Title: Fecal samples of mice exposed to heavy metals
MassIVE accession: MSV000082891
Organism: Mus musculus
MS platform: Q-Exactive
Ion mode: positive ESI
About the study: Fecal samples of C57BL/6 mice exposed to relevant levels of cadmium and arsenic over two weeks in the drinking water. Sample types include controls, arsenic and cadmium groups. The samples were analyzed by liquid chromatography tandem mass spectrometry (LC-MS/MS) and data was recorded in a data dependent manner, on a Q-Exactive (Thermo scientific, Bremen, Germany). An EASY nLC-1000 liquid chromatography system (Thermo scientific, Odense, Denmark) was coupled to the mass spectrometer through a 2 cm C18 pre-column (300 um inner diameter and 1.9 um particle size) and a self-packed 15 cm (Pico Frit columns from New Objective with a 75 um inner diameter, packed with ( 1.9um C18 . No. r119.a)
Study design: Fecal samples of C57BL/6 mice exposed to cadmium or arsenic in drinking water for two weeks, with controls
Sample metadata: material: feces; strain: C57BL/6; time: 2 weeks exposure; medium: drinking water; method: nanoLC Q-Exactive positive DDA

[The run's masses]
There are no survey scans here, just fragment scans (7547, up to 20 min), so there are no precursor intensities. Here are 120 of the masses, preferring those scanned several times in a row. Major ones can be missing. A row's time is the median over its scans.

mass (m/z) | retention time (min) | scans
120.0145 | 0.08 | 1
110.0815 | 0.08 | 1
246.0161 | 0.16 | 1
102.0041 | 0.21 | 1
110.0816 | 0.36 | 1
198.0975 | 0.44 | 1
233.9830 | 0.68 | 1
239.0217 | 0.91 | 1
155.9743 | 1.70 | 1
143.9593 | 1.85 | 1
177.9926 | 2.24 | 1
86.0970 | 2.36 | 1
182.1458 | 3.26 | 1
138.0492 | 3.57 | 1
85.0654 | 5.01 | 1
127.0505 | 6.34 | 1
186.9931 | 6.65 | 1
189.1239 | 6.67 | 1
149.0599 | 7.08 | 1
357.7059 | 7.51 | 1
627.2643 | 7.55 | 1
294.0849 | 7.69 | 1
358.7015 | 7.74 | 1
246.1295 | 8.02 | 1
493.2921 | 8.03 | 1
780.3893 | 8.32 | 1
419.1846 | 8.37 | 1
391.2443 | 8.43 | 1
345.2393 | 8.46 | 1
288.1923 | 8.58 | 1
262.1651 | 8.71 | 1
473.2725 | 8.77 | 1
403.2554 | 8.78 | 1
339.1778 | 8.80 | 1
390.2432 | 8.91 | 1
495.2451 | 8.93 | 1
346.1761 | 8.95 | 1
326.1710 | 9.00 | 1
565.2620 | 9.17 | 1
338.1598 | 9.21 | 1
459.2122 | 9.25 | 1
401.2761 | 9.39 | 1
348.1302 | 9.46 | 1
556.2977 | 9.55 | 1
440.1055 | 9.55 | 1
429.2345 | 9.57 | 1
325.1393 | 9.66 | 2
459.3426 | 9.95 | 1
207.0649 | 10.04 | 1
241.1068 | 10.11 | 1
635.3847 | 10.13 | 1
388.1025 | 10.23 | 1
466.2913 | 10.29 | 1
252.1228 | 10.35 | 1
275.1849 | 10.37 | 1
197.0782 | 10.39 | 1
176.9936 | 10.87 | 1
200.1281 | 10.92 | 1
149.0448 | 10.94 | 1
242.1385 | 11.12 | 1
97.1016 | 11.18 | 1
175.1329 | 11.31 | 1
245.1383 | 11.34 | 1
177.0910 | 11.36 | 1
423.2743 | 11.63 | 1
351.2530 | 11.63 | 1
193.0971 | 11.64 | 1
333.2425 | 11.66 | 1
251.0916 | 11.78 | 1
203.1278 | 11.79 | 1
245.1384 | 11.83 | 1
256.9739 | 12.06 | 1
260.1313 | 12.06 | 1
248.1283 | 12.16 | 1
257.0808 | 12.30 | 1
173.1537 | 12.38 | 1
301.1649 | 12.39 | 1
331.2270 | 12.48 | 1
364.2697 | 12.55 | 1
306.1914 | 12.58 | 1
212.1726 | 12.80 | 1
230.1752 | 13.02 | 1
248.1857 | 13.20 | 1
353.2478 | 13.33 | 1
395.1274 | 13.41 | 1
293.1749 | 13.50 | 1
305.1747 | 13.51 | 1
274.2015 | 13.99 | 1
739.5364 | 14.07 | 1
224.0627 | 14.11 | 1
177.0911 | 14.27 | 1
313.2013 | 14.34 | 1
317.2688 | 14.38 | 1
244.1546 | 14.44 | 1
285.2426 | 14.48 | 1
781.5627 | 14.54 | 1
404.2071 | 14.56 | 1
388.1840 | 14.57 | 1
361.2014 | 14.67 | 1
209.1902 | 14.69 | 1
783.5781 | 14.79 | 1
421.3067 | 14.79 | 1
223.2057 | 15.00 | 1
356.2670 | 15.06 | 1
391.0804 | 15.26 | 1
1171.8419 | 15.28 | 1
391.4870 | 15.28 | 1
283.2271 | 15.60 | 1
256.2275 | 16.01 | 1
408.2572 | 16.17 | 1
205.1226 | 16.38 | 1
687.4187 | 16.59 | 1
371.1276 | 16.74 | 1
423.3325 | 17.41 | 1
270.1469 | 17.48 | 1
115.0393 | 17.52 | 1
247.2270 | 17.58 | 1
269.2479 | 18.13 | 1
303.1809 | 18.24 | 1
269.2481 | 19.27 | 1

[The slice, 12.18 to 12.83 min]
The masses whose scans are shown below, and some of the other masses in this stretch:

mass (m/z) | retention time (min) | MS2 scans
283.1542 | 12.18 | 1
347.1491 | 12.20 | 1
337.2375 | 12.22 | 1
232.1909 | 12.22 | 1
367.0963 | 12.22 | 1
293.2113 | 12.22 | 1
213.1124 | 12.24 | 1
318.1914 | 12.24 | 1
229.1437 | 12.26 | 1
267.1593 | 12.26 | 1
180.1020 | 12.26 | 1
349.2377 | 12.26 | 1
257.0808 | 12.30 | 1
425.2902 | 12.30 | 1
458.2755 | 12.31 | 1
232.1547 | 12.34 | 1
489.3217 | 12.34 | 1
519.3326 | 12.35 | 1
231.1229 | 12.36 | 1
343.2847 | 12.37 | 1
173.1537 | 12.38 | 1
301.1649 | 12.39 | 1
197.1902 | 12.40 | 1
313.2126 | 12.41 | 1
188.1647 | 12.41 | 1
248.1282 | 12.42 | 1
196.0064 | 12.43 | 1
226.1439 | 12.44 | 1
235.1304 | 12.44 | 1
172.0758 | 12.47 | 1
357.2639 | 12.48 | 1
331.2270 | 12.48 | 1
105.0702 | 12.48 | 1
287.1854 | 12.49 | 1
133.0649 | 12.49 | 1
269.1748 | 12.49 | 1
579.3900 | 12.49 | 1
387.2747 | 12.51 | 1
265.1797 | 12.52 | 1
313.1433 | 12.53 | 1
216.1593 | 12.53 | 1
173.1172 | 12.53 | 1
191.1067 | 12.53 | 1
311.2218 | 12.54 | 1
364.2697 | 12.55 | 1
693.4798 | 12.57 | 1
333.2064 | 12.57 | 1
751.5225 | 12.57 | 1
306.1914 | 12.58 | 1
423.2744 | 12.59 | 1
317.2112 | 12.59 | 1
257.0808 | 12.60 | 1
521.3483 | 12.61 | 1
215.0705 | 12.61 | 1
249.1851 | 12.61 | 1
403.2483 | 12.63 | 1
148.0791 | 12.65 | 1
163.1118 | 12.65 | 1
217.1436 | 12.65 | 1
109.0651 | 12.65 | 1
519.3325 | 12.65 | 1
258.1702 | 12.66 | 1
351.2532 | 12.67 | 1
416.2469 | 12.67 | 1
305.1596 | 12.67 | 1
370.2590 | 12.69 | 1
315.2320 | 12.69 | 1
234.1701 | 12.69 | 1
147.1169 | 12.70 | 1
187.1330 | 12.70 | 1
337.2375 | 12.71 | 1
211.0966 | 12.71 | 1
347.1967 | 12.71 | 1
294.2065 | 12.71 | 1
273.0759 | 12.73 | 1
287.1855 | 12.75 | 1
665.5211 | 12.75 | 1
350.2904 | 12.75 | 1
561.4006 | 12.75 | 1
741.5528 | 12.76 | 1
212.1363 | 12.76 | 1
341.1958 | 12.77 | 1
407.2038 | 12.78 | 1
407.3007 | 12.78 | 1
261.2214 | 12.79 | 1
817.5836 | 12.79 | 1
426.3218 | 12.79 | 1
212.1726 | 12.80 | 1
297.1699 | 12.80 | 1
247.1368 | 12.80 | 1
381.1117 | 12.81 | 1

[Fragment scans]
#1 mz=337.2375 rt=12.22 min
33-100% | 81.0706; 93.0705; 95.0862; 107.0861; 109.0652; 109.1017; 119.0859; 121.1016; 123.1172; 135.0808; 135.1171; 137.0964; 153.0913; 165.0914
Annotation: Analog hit: FA 18:2;O3 | [M+H-2H2O]+ | delta +44.0262 | +C2H4O. That gives C20H33O4+. The link is tentative.
Annotated peaks: m/z 81.0706 C6H9+; m/z 93.0705 C7H9+; m/z 95.0862 C7H11+; m/z 107.0861 C8H11+; m/z 109.0652 C7H9O+; m/z 109.1017 C8H13+; m/z 119.0859 C9H11+; m/z 121.1016 C9H13+; m/z 123.1172 C9H15+; m/z 135.0808 C9H11O+; m/z 135.1171 C10H15+; m/z 137.0964 C9H13O+; m/z 153.0913 C9H13O2+; m/z 165.0914 C10H13O2+

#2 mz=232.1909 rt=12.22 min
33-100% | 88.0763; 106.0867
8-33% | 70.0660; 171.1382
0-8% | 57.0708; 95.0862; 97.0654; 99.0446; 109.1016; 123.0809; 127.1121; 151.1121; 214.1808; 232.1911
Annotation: Likely N,N-bis(2-hydroxyethyl)octanamide, CCCCCCCC(=O)N(CCO)CCO (C12H25NO3, [M+H]+).
Chance of each structure for C12H25NO3 [M+H]+: N,N-bis(2-hydroxyethyl)octanamide, CCCCCCCC(=O)N(CCO)CCO, p=0.78; none of these, p=0.22
Annotated peaks: m/z 57.0708 C4H9+ from *CCCC; m/z 70.0660 C4H8N+; m/z 88.0763 C4H10NO+; m/z 99.0446 C5H7O2+; m/z 106.0867 C4H12NO2+ from *N(CCO)CCO; m/z 171.1382 C10H19O2+; m/z 232.1911 precursor

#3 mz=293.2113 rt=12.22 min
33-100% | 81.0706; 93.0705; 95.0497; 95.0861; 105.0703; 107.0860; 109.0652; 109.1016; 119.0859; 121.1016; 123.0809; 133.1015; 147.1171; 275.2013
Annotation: The ion is C18H29O3+. Likely class: Fatty Acyls.
Annotated peaks: m/z 81.0706 C6H9+; m/z 93.0705 C7H9+; m/z 95.0497 C6H7O+; m/z 95.0861 C7H11+; m/z 105.0703 C8H9+; m/z 107.0860 C8H11+; m/z 109.0652 C7H9O+; m/z 109.1016 C8H13+; m/z 119.0859 C9H11+; m/z 121.1016 C9H13+; m/z 123.0809 C8H11O+; m/z 133.1015 C10H13+; m/z 147.1171 C11H15+; m/z 275.2013 C18H27O2+

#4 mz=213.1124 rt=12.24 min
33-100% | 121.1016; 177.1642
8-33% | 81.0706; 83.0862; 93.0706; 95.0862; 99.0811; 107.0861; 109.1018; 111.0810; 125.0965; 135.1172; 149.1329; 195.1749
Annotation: The ion is C11H17O4+.
Annotated peaks: m/z 81.0706 C6H9+; m/z 83.0862 C6H11+; m/z 93.0706 C7H9+; m/z 95.0862 C7H11+; m/z 99.0811 C6H11O+; m/z 107.0861 C8H11+; m/z 109.1018 C8H13+; m/z 111.0810 C7H11O+; m/z 121.1016 C9H13+; m/z 125.0965 C8H13O+; m/z 135.1172 C10H15+

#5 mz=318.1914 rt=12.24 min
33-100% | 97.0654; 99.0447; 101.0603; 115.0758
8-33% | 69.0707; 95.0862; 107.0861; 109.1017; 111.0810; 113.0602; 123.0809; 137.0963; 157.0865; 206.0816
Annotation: C15H28NO6+; most likely C15H24O6 as [M+NH4]+. No structure assigned.
Chance of each structure for C15H24O6 [M+NH4]+: CC=COC1C(C2COC(C)(C)O2)OC2OC(C)(C)OC21, p=0.11; none of these, p=0.89
Annotated peaks: m/z 69.0707 C5H9+; m/z 95.0862 C7H11+; m/z 97.0654 C6H9O+; m/z 99.0447 C5H7O2+; m/z 101.0603 C5H9O2+; m/z 107.0861 C8H11+; m/z 109.1017 C8H13+; m/z 111.0810 C7H11O+; m/z 113.0602 C6H9O2+; m/z 115.0758 C6H11O2+; m/z 123.0809 C8H11O+; m/z 137.0963 C9H13O+; m/z 157.0865 C8H13O3+

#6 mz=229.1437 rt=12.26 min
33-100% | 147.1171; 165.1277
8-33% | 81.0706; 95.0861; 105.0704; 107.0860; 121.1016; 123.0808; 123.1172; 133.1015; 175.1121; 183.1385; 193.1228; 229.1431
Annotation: Tentative: FA 12:2;O2 (C12H20O4, [M+H]+). The places of the oxygens and of any double bond are not determined.
Annotated peaks: m/z 81.0706 C6H9+; m/z 95.0861 C7H11+; m/z 105.0704 C8H9+; m/z 107.0860 C8H11+; m/z 121.1016 C9H13+; m/z 123.0808 C8H11O+; m/z 123.1172 C9H15+; m/z 133.1015 C10H13+; m/z 147.1171 C11H15+; m/z 165.1277 C11H17O+; m/z 175.1121 C12H15O+; m/z 183.1385 C11H19O2+; m/z 193.1228 C12H17O2+; m/z 229.1431 precursor

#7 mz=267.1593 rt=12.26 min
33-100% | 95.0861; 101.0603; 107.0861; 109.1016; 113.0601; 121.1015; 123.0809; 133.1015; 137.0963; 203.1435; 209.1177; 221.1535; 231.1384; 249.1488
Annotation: The ion is C15H23O4+. Likely class: Prenol lipids.
Annotated peaks: m/z 95.0861 C7H11+; m/z 101.0603 C5H9O2+; m/z 107.0861 C8H11+; m/z 109.1016 C8H13+; m/z 113.0601 C6H9O2+; m/z 121.1015 C9H13+; m/z 123.0809 C8H11O+; m/z 133.1015 C10H13+; m/z 137.0963 C9H13O+; m/z 203.1435 C14H19O+; m/z 209.1177 C12H17O3+; m/z 221.1535 C14H21O2+; m/z 231.1384 C15H19O2+; m/z 249.1488 C15H21O3+

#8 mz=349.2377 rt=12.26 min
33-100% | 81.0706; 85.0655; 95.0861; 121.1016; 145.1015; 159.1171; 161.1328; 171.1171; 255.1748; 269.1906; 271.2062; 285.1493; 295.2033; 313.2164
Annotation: C21H33O4+; most likely C21H32O4 as [M+H]+. No structure assigned.
Chance of each structure for C21H32O4 [M+H]+: Alfadolone, CC12CC(=O)C3C(CCC4CC(O)CCC43C)C1CCC2C(=O)CO, p=0.27; CC(=O)C1(O)CCC2C3CCC4CC(O)CCC4(C)C3C(=O)CC21C, p=0.15; CC(=O)OC1(O)CCC2(C)C(CCC3C4CCC(=O)C4(C)CCC32)C1, p=0.04; none of these, p=0.54
Annotated peaks: m/z 81.0706 C6H9+; m/z 85.0655 C5H9O+; m/z 95.0861 C7H11+; m/z 121.1016 C9H13+; m/z 145.1015 C11H13+; m/z 159.1171 C12H15+; m/z 161.1328 C12H17+; m/z 171.1171 C13H15+; m/z 255.1748 C18H23O+; m/z 269.1906 C19H25O+; m/z 271.2062 C19H27O+; m/z 313.2164 C21H29O2+

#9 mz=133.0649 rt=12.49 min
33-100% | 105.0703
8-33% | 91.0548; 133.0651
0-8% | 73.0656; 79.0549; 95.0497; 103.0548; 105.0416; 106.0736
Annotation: The ion is C9H9O+.
Annotated peaks: m/z 79.0549 C6H7+; m/z 91.0548 C7H7+; m/z 103.0548 C8H7+; m/z 105.0703 C8H9+; m/z 133.0651 precursor

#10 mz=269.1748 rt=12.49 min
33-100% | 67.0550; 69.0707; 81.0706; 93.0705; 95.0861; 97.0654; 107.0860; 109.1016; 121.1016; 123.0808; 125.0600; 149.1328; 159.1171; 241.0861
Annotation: The ion is C15H25O4+.
Annotated peaks: m/z 67.0550 C5H7+; m/z 69.0707 C5H9+; m/z 81.0706 C6H9+; m/z 93.0705 C7H9+; m/z 95.0861 C7H11+; m/z 97.0654 C6H9O+; m/z 107.0860 C8H11+; m/z 109.1016 C8H13+; m/z 121.1016 C9H13+; m/z 123.0808 C8H11O+; m/z 125.0600 C7H9O2+; m/z 149.1328 C11H17+; m/z 159.1171 C12H15+

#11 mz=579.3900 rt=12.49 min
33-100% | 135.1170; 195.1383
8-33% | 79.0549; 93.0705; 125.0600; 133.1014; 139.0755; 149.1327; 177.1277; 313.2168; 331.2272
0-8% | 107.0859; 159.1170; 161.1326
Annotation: Tentative formulas, best first: C33H55O8+, score 0.87. If right, neutral C33H54O8, [M+H]+. Assuming C33H55O8+: assigned product ions: 331.2272 C21H31O3+, 313.2168 C21H29O2+, 195.1383 C12H19O2+, 177.1277 C12H17O+, 161.1326 C12H17+, 159.1170 C12H15+, 149.1327 C11H17+, 139.0755 C8H11O2+, 135.1170 C10H15+, 133.1014 C10H13+, 125.0600 C7H9O2+, 107.0859 C8H11+, 93.0705 C7H9+, 79.0549 C6H7+. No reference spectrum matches.

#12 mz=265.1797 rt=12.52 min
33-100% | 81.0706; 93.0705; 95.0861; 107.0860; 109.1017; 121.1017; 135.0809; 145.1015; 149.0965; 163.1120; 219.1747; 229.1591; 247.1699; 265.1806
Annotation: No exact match. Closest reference: FA 18:2;O3 ([M+H-2H2O]+ 293.2111), shifted by -28.0313 (-C2H4). Ion formula C16H25O3+. The link is tentative.
Annotated peaks: m/z 81.0706 C6H9+; m/z 93.0705 C7H9+; m/z 95.0861 C7H11+; m/z 107.0860 C8H11+; m/z 109.1017 C8H13+; m/z 121.1017 C9H13+; m/z 135.0809 C9H11O+; m/z 145.1015 C11H13+; m/z 149.0965 C10H13O+; m/z 163.1120 C11H15O+; m/z 219.1747 C15H23O+; m/z 229.1591 C16H21O+; m/z 247.1699 C16H23O2+; m/z 265.1806 precursor

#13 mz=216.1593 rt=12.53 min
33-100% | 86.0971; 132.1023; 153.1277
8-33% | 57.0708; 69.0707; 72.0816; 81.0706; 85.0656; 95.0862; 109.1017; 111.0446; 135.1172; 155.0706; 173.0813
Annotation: C11H22NO3+; most likely C11H21NO3 as [M+H]+. No structure assigned.
Annotated peaks: m/z 57.0708 C4H9+; m/z 69.0707 C5H9+; m/z 72.0816 C4H10N+; m/z 81.0706 C6H9+; m/z 85.0656 C5H9O+; m/z 86.0971 C5H12N+; m/z 95.0862 C7H11+; m/z 109.1017 C8H13+; m/z 111.0446 C6H7O2+; m/z 132.1023 C6H14NO2+; m/z 135.1172 C10H15+; m/z 153.1277 C10H17O+

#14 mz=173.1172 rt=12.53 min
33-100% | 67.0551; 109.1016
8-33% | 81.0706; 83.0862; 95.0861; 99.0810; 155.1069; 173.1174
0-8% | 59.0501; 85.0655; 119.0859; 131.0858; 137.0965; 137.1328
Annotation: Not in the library, but it fragments like FA 9:2 offset by +18.0106 = +H2O. Ion formula C9H17O3+. Most simply water added: a hydrated form, or a less dehydrated ion of the same compound, position undetermined. The scaffold is a hypothesis.
Annotated peaks: m/z 59.0501 C3H7O+; m/z 67.0551 C5H7+; m/z 81.0706 C6H9+; m/z 83.0862 C6H11+; m/z 85.0655 C5H9O+; m/z 95.0861 C7H11+; m/z 99.0810 C6H11O+; m/z 109.1016 C8H13+; m/z 119.0859 C9H11+; m/z 137.0965 C9H13O+; m/z 155.1069 C9H15O2+; m/z 173.1174 precursor

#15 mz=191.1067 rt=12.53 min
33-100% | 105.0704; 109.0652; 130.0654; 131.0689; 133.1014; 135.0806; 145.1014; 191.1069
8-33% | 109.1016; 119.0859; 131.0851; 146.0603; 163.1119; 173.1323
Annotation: The ion is C12H15O2+.
Annotated peaks: m/z 105.0704 C8H9+; m/z 109.0652 C7H9O+; m/z 109.1016 C8H13+; m/z 119.0859 C9H11+; m/z 131.0851 C10H11+; m/z 133.1014 C10H13+; m/z 135.0806 C9H11O+; m/z 145.1014 C11H13+; m/z 163.1119 C11H15O+; m/z 191.1069 precursor

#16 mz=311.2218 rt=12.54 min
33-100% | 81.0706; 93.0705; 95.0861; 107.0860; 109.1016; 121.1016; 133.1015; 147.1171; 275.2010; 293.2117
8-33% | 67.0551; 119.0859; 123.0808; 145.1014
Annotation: The ion is C18H31O4+. Likely class: Fatty Acyls.
Annotated peaks: m/z 67.0551 C5H7+; m/z 81.0706 C6H9+; m/z 93.0705 C7H9+; m/z 95.0861 C7H11+; m/z 107.0860 C8H11+; m/z 109.1016 C8H13+; m/z 119.0859 C9H11+; m/z 121.1016 C9H13+; m/z 123.0808 C8H11O+; m/z 133.1015 C10H13+; m/z 145.1014 C11H13+; m/z 147.1171 C11H15+; m/z 275.2010 C18H27O2+; m/z 293.2117 C18H29O3+

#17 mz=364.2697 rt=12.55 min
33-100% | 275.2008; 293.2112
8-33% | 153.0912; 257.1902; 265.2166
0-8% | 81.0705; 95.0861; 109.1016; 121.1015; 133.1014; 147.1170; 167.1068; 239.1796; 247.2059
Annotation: C18H38NO6+; most likely C18H34O6 as [M+NH4]+. No structure assigned.
Annotated peaks: m/z 81.0705 C6H9+; m/z 95.0861 C7H11+; m/z 109.1016 C8H13+; m/z 121.1015 C9H13+; m/z 133.1014 C10H13+; m/z 147.1170 C11H15+; m/z 153.0912 C9H13O2+; m/z 167.1068 C10H15O2+; m/z 247.2059 C17H27O+; m/z 265.2166 C17H29O2+; m/z 275.2008 C18H27O2+; m/z 293.2112 C18H29O3+

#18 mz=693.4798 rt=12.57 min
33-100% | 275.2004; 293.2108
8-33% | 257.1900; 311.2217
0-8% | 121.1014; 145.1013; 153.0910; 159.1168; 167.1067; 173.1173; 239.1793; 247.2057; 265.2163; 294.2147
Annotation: Comes out with scan 17, and the two masses fit one molecule, C18H34O6, as [M+NH4]+ there and [2M+H]+ here. The ion is then C36H69O12+.
Chance of each structure for C18H34O6 [2M+H]+: Phloionic acid, O=C(O)CCCCCCCC(O)C(O)CCCCCCCC(=O)O, p=0.20; none of these, p=0.80
Annotated peaks: m/z 153.0910 C9H13O2+; m/z 167.1067 C10H15O2+; m/z 239.1793 C18H23+; m/z 257.1900 C18H25O+; m/z 265.2163 C17H29O2+; m/z 275.2004 C18H27O2+; m/z 293.2108 C18H29O3+; m/z 311.2217 C18H31O4+

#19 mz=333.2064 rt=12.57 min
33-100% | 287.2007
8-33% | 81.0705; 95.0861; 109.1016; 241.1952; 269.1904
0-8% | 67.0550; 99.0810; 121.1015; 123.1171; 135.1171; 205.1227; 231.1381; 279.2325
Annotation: C20H29O4+; most likely C20H28O4 as [M+H]+. No structure assigned.
Chance of each structure for C20H28O4 [M+H]+: Gibberellin A12, C=C1CC23CC1CCC2C1(C)CCCC(C)(C(=O)O)C1C3C(=O)O, p=0.09; pinusolidic acid, C=C1CCC2C(C)(C(=O)O)CCCC2(C)C1CCC1=CCOC1=O, p=0.03; none of these, p=0.88
Annotated peaks: m/z 67.0550 C5H7+; m/z 81.0705 C6H9+; m/z 95.0861 C7H11+; m/z 99.0810 C6H11O+; m/z 109.1016 C8H13+; m/z 121.1015 C9H13+; m/z 123.1171 C9H15+; m/z 135.1171 C10H15+; m/z 205.1227 C13H17O2+; m/z 231.1381 C15H19O2+; m/z 241.1952 C18H25+; m/z 269.1904 C19H25O+; m/z 287.2007 C19H27O2+

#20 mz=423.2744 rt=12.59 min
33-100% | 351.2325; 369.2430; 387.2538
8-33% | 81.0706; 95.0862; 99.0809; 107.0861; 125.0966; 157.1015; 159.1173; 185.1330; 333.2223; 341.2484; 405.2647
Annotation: Level 3: related to the [M+H]+ ion of a known compound, CC(CCC(=O)O)C1CCC2C3C(=O)C(O)C4CC(O)CCC4(C)C3CCC12C, with +O (+15.9949 Da). So [M+H]+ of C24H38O6. The link is tentative.
Annotated peaks: m/z 81.0706 C6H9+; m/z 95.0862 C7H11+; m/z 107.0861 C8H11+; m/z 125.0966 C8H13O+; m/z 157.1015 C12H13+; m/z 159.1173 C12H15+; m/z 185.1330 C14H17+; m/z 333.2223 C24H29O+; m/z 341.2484 C23H33O2+; m/z 351.2325 C24H31O2+; m/z 369.2430 C24H33O3+; m/z 387.2538 C24H35O4+; m/z 405.2647 C24H37O5+

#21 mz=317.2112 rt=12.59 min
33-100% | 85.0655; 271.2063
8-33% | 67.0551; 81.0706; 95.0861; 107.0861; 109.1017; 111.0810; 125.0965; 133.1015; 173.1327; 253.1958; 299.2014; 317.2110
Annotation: The ion is C20H29O3+.
Annotated peaks: m/z 67.0551 C5H7+; m/z 81.0706 C6H9+; m/z 85.0655 C5H9O+; m/z 95.0861 C7H11+; m/z 107.0861 C8H11+; m/z 109.1017 C8H13+; m/z 111.0810 C7H11O+; m/z 125.0965 C8H13O+; m/z 133.1015 C10H13+; m/z 173.1327 C13H17+; m/z 253.1958 C19H25+; m/z 271.2063 C19H27O+; m/z 299.2014 C20H27O2+; m/z 317.2110 precursor

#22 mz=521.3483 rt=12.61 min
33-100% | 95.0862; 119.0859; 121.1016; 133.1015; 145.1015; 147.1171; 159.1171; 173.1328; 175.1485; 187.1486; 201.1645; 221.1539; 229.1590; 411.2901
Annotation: The ion is C30H49O7+.
Annotated peaks: m/z 95.0862 C7H11+; m/z 119.0859 C9H11+; m/z 121.1016 C9H13+; m/z 133.1015 C10H13+; m/z 145.1015 C11H13+; m/z 147.1171 C11H15+; m/z 159.1171 C12H15+; m/z 173.1328 C13H17+; m/z 175.1485 C13H19+; m/z 187.1486 C14H19+; m/z 201.1645 C15H21+; m/z 221.1539 C14H21O2+; m/z 229.1590 C16H21O+; m/z 411.2901 C27H39O3+

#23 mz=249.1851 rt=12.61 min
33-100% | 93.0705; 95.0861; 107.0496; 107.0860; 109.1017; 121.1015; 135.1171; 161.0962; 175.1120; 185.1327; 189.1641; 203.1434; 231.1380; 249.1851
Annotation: The ion is C16H25O2+.
Annotated peaks: m/z 93.0705 C7H9+; m/z 95.0861 C7H11+; m/z 107.0496 C7H7O+; m/z 107.0860 C8H11+; m/z 109.1017 C8H13+; m/z 121.1015 C9H13+; m/z 135.1171 C10H15+; m/z 161.0962 C11H13O+; m/z 175.1120 C12H15O+; m/z 185.1327 C14H17+; m/z 189.1641 C14H21+; m/z 203.1434 C14H19O+; m/z 249.1851 precursor

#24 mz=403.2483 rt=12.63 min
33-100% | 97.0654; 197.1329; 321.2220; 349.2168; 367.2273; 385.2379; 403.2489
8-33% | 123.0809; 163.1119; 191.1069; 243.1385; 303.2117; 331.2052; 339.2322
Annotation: C24H35O5+; most likely C24H34O5 as [M+H]+. No structure assigned.
Chance of each structure for C24H34O5 [M+H]+: 7alpha-Hydroxy-3,12-dioxochol-4-en-24-oic Acid, CC(CCC(=O)O)C1CCC2C3C(O)CC4=CC(=O)CCC4(C)C3CC(=O)C12C, p=0.17; none of these, p=0.83
Annotated peaks: m/z 97.0654 C6H9O+; m/z 123.0809 C8H11O+; m/z 163.1119 C11H15O+; m/z 191.1069 C12H15O2+; m/z 197.1329 C15H17+; m/z 243.1385 C16H19O2+; m/z 303.2117 C23H27+; m/z 321.2220 C23H29O+; m/z 339.2322 C23H31O2+; m/z 349.2168 C24H29O2+; m/z 367.2273 C24H31O3+; m/z 385.2379 C24H33O4+; m/z 403.2489 precursor

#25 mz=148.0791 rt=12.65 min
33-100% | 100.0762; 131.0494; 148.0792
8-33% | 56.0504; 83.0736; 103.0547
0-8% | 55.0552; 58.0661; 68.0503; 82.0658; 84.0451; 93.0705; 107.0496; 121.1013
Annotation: C6H14NOS+; most likely C6H13NOS as [M+H]+. No structure assigned.
Annotated peaks: m/z 55.0552 C4H7+; m/z 56.0504 C3H6N+; m/z 100.0762 C5H10NO+; m/z 148.0792 precursor

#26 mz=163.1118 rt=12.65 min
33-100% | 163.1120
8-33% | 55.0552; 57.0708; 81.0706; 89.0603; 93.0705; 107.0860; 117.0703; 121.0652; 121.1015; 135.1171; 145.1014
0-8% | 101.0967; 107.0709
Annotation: The ion is C11H15O+.
Annotated peaks: m/z 55.0552 C4H7+; m/z 57.0708 C4H9+; m/z 81.0706 C6H9+; m/z 93.0705 C7H9+; m/z 107.0860 C8H11+; m/z 117.0703 C9H9+; m/z 121.0652 C8H9O+; m/z 121.1015 C9H13+; m/z 135.1171 C10H15+; m/z 145.1014 C11H13+; m/z 163.1120 precursor

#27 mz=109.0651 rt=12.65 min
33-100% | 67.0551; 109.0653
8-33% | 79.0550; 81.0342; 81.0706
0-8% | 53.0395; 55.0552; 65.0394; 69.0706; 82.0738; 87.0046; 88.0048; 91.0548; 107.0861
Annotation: The ion is C7H9O+.
Annotated peaks: m/z 53.0395 C4H5+; m/z 55.0552 C4H7+; m/z 65.0394 C5H5+; m/z 67.0551 C5H7+; m/z 79.0550 C6H7+; m/z 81.0342 C5H5O+; m/z 81.0706 C6H9+; m/z 109.0653 precursor

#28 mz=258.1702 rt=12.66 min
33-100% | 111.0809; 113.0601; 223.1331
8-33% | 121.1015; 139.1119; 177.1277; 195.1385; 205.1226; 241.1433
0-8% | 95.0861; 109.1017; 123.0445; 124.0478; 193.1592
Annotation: The ion is C13H24NO4+.
Annotated peaks: m/z 95.0861 C7H11+; m/z 109.1017 C8H13+; m/z 111.0809 C7H11O+; m/z 113.0601 C6H9O2+; m/z 121.1015 C9H13+; m/z 123.0445 C7H7O2+; m/z 139.1119 C9H15O+; m/z 177.1277 C12H17O+; m/z 195.1385 C12H19O2+; m/z 205.1226 C13H17O2+; m/z 223.1331 C13H19O3+; m/z 241.1433 C13H21O4+

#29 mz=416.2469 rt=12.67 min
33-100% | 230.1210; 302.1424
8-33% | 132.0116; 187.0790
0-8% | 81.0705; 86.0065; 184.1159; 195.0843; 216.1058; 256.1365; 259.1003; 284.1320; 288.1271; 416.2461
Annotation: Ion C21H38NO5S+; neutral C21H37NO5S, RDBE 4; structure open.
Annotated peaks: m/z 132.0116 C4H6NO2S+; m/z 187.0790 C9H15O2S+; m/z 230.1210 C11H20NO2S+; m/z 256.1365 C13H22NO2S+; m/z 259.1003 C12H19O4S+; m/z 302.1424 C14H24NO4S+; m/z 416.2461 precursor

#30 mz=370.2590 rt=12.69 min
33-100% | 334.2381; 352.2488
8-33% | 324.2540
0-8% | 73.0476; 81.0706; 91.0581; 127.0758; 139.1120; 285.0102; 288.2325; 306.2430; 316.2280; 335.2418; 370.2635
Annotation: The ion is C20H36NO5+.
Annotated peaks: m/z 324.2540 C19H34NO3+; m/z 334.2381 C20H32NO3+; m/z 352.2488 C20H34NO4+; m/z 370.2635 precursor

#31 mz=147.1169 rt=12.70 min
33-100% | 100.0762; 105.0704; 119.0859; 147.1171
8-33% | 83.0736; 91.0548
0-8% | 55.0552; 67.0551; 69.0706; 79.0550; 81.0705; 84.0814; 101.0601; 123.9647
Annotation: The ion is C11H15+.
Annotated peaks: m/z 55.0552 C4H7+; m/z 67.0551 C5H7+; m/z 69.0706 C5H9+; m/z 79.0550 C6H7+; m/z 81.0705 C6H9+; m/z 91.0548 C7H7+; m/z 105.0704 C8H9+; m/z 119.0859 C9H11+; m/z 147.1171 precursor

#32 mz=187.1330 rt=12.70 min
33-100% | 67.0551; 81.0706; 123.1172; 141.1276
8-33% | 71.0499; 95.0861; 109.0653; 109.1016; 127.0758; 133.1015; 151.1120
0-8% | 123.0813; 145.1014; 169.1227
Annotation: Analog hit: 3-hydroxy-8-undecenoic acid | CCC=CCCCCC(O)CC(=O)O | [M+H]+ | delta -14.0157 | -CH2. Likely C10H18O3, observed as [M+H]+. Likely change: one CH2 fewer (demethylated form or lower homolog). Treat the relationship as a lead only.
Annotated peaks: m/z 67.0551 C5H7+; m/z 71.0499 C4H7O+; m/z 81.0706 C6H9+; m/z 95.0861 C7H11+; m/z 109.0653 C7H9O+; m/z 109.1016 C8H13+; m/z 123.0813 C8H11O+; m/z 123.1172 C9H15+; m/z 127.0758 C7H11O2+; m/z 133.1015 C10H13+; m/z 141.1276 C9H17O+; m/z 151.1120 C10H15O+; m/z 169.1227 C10H17O2+

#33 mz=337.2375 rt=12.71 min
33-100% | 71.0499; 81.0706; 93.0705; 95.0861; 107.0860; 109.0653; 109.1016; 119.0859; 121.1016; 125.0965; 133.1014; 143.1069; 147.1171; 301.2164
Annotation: The ion is C20H33O4+.
Annotated peaks: m/z 71.0499 C4H7O+; m/z 81.0706 C6H9+; m/z 93.0705 C7H9+; m/z 95.0861 C7H11+; m/z 107.0860 C8H11+; m/z 109.0653 C7H9O+; m/z 109.1016 C8H13+; m/z 119.0859 C9H11+; m/z 121.1016 C9H13+; m/z 125.0965 C8H13O+; m/z 133.1014 C10H13+; m/z 143.1069 C8H15O2+; m/z 147.1171 C11H15+; m/z 301.2164 C20H29O2+

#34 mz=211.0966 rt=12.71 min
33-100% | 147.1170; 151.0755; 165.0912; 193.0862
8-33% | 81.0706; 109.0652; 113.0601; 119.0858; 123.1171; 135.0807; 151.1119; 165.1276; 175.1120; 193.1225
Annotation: The ion is C11H15O4+.
Annotated peaks: m/z 81.0706 C6H9+; m/z 109.0652 C7H9O+; m/z 113.0601 C6H9O2+; m/z 119.0858 C9H11+; m/z 123.1171 C9H15+; m/z 135.0807 C9H11O+; m/z 151.0755 C9H11O2+; m/z 165.0912 C10H13O2+; m/z 193.0862 C11H13O3+

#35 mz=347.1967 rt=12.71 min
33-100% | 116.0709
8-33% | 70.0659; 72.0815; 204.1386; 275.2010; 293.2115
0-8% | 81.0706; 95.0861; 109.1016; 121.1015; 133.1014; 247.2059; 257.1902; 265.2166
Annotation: C19H27N2O4+; most likely C19H26N2O4 as [M+H]+. No structure assigned. Likely class: Carboxylic acids and derivatives.
Chance of each structure for C19H26N2O4 [M+H]+: CC(C)C(NC(=O)CCc1ccccc1)C(=O)N1CCCC1C(=O)O, p=0.24; none of these, p=0.76
Annotated peaks: m/z 70.0659 C4H8N+; m/z 72.0815 C4H10N+; m/z 81.0706 C6H9+; m/z 95.0861 C7H11+; m/z 109.1016 C8H13+; m/z 116.0709 C5H10NO2+; m/z 204.1386 C13H18NO+; m/z 275.2010 C18H27O2+

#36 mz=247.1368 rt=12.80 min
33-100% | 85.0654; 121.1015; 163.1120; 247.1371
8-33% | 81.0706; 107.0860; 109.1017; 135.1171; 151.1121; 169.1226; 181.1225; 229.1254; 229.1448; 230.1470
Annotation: By mass alone: 109.1017 C8H13+, 85.0654 C5H9O+, 81.0706 C6H9+. No confident formula. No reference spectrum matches.

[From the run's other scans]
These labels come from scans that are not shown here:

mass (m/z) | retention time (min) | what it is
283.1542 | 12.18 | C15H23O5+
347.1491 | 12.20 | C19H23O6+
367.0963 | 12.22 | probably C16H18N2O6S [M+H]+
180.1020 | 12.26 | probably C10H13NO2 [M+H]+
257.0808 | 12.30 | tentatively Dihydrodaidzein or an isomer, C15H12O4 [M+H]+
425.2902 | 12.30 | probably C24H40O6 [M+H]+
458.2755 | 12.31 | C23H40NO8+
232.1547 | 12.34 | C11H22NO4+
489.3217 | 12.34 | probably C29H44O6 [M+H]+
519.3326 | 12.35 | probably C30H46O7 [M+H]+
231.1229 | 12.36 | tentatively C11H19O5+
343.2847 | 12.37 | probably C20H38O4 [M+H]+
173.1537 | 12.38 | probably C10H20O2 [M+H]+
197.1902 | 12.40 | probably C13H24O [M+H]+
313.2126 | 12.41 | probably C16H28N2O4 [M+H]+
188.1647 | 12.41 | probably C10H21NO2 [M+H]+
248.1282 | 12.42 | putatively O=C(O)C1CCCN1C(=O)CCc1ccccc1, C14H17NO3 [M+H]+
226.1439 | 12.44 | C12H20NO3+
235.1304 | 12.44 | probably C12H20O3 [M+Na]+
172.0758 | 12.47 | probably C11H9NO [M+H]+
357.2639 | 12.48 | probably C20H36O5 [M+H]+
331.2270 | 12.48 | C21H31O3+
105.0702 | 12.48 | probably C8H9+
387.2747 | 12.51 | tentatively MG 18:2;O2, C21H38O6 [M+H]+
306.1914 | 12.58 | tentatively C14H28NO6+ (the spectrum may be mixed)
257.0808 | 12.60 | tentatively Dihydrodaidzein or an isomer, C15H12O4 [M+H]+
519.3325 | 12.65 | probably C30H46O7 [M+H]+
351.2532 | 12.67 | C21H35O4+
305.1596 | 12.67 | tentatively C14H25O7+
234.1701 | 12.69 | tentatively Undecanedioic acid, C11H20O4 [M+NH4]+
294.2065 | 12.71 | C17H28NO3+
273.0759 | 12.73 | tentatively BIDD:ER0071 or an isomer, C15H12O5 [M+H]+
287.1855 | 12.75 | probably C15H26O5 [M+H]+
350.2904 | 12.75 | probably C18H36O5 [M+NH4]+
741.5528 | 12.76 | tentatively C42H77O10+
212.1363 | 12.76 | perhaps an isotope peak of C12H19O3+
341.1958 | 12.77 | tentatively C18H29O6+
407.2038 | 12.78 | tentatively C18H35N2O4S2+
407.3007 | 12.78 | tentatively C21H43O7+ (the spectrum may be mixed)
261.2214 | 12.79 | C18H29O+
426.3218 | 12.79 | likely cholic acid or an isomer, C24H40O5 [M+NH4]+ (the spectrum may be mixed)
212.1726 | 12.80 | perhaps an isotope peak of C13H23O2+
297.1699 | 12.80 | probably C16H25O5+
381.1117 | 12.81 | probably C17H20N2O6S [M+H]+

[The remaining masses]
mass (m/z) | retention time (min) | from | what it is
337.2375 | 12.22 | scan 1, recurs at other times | C20H33O4+ (perhaps background, or a peak's tail)
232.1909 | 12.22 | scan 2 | likely N,N-bis(2-hydroxyethyl)octanamide, C12H25NO3 [M+H]+, usually a lab contaminant
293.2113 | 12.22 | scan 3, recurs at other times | C18H29O3+ (perhaps background, or a peak's tail)
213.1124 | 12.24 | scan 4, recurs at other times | C11H17O4+ (perhaps background, or a peak's tail)
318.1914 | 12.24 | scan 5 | probably C15H24O6 [M+NH4]+
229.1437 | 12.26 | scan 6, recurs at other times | tentatively FA 12:2;O2 or an isomer, C12H20O4 [M+H]+ (perhaps background, or a peak's tail)
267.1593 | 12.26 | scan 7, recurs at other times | C15H23O4+ (perhaps background, or a peak's tail)
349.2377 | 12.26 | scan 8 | probably C21H32O4 [M+H]+
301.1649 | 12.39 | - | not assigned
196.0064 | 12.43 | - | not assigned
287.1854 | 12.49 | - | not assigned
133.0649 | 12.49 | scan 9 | C9H9O+
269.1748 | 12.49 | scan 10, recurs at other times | C15H25O4+ (perhaps background, or a peak's tail)
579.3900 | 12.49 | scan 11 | not assigned
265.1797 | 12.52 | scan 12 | C16H25O3+
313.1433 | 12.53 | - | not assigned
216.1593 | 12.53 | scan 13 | probably C11H21NO3 [M+H]+
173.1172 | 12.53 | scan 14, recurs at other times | C9H17O3+ (perhaps background, or a peak's tail)
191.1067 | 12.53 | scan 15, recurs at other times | C12H15O2+ (perhaps background, or a peak's tail)
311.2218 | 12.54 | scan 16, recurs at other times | C18H31O4+ (perhaps background, or a peak's tail)
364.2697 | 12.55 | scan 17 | probably C18H34O6 [M+NH4]+
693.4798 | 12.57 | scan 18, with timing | probably [2M+H]+ of the molecule that gives 364.2697 (C18H34O6)
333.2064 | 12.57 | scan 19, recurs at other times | probably C20H28O4 [M+H]+ (perhaps background, or a peak's tail)
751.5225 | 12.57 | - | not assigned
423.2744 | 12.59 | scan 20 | probably C24H38O6 [M+H]+
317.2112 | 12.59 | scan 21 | C20H29O3+
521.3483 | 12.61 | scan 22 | C30H49O7+
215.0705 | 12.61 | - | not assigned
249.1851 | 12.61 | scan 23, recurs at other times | C16H25O2+ (perhaps background, or a peak's tail)
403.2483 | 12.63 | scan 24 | probably C24H34O5 [M+H]+
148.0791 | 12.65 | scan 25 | probably C6H13NOS [M+H]+
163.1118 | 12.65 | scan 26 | C11H15O+
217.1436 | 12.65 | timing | probably [M+H]+ of the molecule that gives 234.1701 (tentatively Undecanedioic acid)
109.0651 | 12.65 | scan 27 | C7H9O+
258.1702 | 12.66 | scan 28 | C13H24NO4+
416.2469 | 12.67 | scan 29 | C21H38NO5S+
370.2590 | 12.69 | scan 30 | C20H36NO5+
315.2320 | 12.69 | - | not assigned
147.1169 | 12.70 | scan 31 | C11H15+
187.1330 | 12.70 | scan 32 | probably C10H18O3 [M+H]+
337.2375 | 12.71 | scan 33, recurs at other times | C20H33O4+ (perhaps background, or a peak's tail)
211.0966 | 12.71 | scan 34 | C11H15O4+
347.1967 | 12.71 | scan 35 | probably C19H26N2O4 [M+H]+
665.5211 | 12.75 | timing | probably [2M+H]+ of the molecule that gives 350.2904 (C18H36O5)
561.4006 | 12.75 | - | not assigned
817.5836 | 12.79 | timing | probably [2M+H]+ of the molecule that gives 426.3218 (likely cholic acid or an isomer)
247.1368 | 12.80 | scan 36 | not assigned

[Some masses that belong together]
- At 12.55 min, 2 masses probably come from one molecule, C18H34O6: 364.2697 [M+NH4]+ and 693.4798 [2M+H]+.
- At 12.69 min, 2 masses probably come from one molecule, tentatively Undecanedioic acid (C11H20O4): 234.1701 [M+NH4]+ and 217.1436 [M+H]+.
- At 12.75 min, 2 masses probably come from one molecule, C18H36O5: 350.2904 [M+NH4]+ and 665.5211 [2M+H]+.
- At 12.79 min, 2 masses probably come from one molecule, likely cholic acid or an isomer (C24H40O5): 426.3218 [M+NH4]+ and 817.5836 [2M+H]+.